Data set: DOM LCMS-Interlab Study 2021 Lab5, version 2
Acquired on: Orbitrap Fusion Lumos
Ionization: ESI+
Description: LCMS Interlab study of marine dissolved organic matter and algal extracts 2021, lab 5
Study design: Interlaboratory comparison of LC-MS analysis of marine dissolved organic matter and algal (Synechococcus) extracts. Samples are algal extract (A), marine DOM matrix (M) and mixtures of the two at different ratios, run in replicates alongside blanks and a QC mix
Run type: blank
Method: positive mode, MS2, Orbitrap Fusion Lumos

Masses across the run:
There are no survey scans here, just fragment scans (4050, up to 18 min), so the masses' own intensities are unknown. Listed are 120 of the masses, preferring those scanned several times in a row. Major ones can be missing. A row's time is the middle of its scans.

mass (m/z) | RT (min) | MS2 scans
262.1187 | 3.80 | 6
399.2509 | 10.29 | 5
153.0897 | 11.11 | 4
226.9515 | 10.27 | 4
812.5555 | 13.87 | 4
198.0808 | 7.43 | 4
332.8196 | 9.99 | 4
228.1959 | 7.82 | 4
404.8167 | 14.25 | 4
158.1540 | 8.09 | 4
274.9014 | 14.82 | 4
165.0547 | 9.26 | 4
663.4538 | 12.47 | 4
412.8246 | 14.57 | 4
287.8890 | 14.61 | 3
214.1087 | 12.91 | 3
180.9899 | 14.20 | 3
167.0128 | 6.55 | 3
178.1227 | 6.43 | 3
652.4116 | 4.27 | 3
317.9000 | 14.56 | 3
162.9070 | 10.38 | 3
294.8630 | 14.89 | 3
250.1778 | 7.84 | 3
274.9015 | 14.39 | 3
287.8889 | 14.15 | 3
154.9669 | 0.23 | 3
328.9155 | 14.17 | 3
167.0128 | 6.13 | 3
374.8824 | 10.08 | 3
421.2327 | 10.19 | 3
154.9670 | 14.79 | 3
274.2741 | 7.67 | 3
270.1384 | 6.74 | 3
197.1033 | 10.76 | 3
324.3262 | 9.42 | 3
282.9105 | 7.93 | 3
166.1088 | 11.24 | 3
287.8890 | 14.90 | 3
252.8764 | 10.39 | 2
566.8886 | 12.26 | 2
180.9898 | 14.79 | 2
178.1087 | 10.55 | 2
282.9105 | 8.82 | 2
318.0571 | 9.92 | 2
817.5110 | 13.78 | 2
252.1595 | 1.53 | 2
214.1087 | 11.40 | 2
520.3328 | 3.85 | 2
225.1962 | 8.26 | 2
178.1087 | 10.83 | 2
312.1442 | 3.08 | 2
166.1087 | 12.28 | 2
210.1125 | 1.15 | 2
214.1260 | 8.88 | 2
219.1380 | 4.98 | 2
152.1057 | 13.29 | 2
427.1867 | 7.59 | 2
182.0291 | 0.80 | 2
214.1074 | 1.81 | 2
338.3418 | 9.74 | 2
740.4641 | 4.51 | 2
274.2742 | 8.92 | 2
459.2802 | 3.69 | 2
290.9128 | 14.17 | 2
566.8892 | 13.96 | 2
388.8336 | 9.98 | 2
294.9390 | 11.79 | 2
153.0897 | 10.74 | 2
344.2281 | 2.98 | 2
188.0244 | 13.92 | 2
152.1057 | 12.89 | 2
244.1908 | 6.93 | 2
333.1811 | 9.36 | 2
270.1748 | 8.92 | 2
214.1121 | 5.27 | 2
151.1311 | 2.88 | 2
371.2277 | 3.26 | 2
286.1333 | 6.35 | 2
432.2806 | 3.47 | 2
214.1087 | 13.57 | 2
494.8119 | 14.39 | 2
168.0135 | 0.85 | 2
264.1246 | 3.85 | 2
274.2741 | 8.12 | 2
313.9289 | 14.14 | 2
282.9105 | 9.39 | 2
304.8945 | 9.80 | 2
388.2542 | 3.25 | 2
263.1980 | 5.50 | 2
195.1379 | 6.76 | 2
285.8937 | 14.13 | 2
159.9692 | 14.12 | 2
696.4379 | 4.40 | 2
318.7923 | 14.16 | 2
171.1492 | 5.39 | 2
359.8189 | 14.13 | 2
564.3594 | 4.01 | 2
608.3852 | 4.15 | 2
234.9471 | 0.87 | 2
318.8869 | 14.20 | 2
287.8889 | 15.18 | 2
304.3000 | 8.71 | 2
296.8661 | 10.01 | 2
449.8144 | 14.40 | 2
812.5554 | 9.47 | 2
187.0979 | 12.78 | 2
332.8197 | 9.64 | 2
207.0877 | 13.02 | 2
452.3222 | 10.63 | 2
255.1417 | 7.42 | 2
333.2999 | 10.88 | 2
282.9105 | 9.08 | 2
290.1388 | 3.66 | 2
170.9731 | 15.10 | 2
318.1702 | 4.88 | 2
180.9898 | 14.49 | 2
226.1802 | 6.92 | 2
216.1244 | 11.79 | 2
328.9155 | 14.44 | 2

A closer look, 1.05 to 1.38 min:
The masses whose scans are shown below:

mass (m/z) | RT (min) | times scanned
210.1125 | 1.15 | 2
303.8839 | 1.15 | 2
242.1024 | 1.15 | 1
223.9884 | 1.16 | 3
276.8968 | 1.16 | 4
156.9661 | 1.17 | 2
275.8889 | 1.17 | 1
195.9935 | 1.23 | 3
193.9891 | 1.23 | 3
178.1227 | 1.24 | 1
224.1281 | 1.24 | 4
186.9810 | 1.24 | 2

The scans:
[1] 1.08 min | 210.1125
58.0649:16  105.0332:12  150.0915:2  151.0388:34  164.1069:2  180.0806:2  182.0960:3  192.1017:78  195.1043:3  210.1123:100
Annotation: Composition C11H16NO3+; not identified further. Estimated probability 1.00.

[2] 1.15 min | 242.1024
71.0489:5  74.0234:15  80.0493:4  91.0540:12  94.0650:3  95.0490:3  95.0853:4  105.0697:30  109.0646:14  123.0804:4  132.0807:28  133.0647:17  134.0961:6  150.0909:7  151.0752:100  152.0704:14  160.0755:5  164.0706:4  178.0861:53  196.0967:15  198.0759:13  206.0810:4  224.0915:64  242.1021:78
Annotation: C11H16NO5+; most likely C11H15NO5 as [M+H]+. No structure assigned. Estimated probability 0.86.
Candidates for C11H15NO5 [M+H]+, with the chance of each: 0.32 CC(=CC=O)C1CNC(C(=O)O)C1CC(=O)O | 0.68 not listed

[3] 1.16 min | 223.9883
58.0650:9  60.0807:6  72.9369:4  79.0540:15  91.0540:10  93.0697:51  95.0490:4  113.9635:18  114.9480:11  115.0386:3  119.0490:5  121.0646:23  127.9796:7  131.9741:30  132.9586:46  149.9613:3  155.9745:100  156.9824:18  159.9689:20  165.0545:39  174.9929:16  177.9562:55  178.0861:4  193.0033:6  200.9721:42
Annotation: Reads as inorganic or metal-containing ion. Estimated probability 0.80.

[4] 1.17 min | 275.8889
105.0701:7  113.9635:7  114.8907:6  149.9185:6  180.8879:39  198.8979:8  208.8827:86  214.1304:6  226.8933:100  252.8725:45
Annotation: Reads as inorganic or metal-containing ion. Estimated probability 0.80.

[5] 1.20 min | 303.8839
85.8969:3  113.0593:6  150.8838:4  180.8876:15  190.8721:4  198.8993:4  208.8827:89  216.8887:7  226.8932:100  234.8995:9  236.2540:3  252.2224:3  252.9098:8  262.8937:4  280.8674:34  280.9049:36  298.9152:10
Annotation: Reads as inorganic or metal-containing ion. Estimated probability 0.80.

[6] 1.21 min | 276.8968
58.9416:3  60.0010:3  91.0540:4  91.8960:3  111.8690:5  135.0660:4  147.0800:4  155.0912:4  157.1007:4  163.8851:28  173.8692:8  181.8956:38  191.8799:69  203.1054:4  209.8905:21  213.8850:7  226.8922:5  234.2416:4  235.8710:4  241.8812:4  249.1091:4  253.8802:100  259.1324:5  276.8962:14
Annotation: Reads as inorganic or metal-containing ion. Estimated probability 0.80.

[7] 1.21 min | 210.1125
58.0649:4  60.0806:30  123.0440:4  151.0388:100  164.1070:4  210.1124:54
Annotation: Composition C11H16NO3+; not identified further. Estimated probability 0.99.
Candidates for C11H16NO3 [M]+, with the chance of each: 0.35 [2-(3,4-dihydroxyphenyl)-2-oxoethyl]-trimethylammonium, C[N+](C)(C)CC(=O)c1ccc(O)c(O)c1 | 0.65 not listed

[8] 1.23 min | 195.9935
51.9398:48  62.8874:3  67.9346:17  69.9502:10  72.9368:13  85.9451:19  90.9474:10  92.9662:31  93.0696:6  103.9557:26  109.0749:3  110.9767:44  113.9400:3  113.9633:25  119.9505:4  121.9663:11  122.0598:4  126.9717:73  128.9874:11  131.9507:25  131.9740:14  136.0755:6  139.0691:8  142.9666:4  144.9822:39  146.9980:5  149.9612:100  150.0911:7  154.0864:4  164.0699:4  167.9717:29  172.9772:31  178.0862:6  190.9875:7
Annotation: Reads as inorganic or metal-containing ion. Estimated probability 0.80.

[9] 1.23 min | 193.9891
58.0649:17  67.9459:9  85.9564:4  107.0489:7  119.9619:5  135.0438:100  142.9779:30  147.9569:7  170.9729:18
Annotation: Probably not a sample metabolite as such: calcium adduct ion, CaC4H9NO3Cl+. Estimated probability 0.58.

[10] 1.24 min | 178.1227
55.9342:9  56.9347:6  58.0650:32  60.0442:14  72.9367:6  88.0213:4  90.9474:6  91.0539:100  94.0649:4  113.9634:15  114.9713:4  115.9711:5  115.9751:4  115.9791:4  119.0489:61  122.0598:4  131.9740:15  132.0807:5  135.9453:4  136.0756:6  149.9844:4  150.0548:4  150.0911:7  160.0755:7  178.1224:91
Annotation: C11H16NO+; most likely C11H15NO as [M+H]+. No structure assigned. Estimated probability 0.97.

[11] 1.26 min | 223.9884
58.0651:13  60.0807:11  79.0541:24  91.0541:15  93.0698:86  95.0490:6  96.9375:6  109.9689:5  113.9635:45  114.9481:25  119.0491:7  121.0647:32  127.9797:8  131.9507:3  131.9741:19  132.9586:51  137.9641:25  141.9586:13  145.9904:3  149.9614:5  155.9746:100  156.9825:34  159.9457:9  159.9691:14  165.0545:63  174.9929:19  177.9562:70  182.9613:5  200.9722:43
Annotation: Reads as inorganic or metal-containing ion. Estimated probability 0.80.

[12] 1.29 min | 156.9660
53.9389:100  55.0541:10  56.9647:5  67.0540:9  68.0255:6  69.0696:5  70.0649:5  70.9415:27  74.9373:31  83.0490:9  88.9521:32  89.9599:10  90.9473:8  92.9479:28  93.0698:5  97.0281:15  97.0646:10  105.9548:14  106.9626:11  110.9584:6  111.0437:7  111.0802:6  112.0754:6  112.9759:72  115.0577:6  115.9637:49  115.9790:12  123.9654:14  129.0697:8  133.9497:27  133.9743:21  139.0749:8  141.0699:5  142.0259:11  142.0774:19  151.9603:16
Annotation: Reads as inorganic or metal-containing ion. A better scan would help confirm this. Estimated probability 0.78.

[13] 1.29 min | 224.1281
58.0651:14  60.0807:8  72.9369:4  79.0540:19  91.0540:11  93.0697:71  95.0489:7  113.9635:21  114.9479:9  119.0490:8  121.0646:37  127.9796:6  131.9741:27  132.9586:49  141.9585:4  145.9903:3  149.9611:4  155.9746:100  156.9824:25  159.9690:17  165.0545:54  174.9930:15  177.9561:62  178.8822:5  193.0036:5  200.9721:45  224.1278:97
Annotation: Ion formula probably C12H18NO3+. Much of the strong signal is not assigned to this ion.

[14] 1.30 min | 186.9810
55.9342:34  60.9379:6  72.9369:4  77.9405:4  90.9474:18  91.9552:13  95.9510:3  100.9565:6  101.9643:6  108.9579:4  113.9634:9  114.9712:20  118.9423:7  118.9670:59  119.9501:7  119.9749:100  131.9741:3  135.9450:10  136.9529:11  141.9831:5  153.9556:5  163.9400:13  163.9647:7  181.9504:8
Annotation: Reads as inorganic or metal-containing ion. Estimated probability 0.80.

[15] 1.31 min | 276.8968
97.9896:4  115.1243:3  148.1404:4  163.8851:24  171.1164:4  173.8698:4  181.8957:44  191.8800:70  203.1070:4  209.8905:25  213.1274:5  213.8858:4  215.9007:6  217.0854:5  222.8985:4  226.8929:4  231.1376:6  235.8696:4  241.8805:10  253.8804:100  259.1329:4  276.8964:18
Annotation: Reads as inorganic or metal-containing ion. Estimated probability 0.80.

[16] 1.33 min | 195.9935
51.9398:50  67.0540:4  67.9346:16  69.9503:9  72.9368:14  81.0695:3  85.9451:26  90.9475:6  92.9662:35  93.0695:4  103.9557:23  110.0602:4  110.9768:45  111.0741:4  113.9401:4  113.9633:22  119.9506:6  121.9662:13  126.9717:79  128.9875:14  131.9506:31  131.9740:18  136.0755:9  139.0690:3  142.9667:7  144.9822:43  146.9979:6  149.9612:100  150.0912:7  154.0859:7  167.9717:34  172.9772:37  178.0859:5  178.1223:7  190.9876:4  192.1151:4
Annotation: Reads as inorganic or metal-containing ion. Estimated probability 0.80.

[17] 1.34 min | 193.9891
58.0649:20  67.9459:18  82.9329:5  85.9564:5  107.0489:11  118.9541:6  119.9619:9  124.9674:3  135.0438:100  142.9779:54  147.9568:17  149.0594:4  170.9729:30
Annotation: No confident match or formula.

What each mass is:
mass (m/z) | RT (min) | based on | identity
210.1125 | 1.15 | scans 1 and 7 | C11H16NO3+
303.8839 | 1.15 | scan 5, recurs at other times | probably an inorganic or metal-containing ion (perhaps background, or a peak's tail)
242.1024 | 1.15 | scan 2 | probably C11H15NO5 [M+H]+
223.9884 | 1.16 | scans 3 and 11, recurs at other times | probably an inorganic or metal-containing ion (perhaps background, or a peak's tail)
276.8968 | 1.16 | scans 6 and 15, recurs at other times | probably an inorganic or metal-containing ion (perhaps background, or a peak's tail)
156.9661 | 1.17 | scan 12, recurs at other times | probably an inorganic or metal-containing ion (perhaps background, or a peak's tail)
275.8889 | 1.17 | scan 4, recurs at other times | probably an inorganic or metal-containing ion (perhaps background, or a peak's tail)
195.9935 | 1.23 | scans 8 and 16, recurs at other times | probably an inorganic or metal-containing ion (perhaps background, or a peak's tail)
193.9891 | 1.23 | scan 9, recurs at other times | probably a calcium adduct ion (perhaps background, or a peak's tail)
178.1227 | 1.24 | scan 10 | probably C11H15NO [M+H]+
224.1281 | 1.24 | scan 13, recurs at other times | tentatively C12H18NO3+ (the spectrum may be mixed) (perhaps background, or a peak's tail)
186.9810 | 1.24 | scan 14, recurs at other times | probably an inorganic or metal-containing ion (perhaps background, or a peak's tail)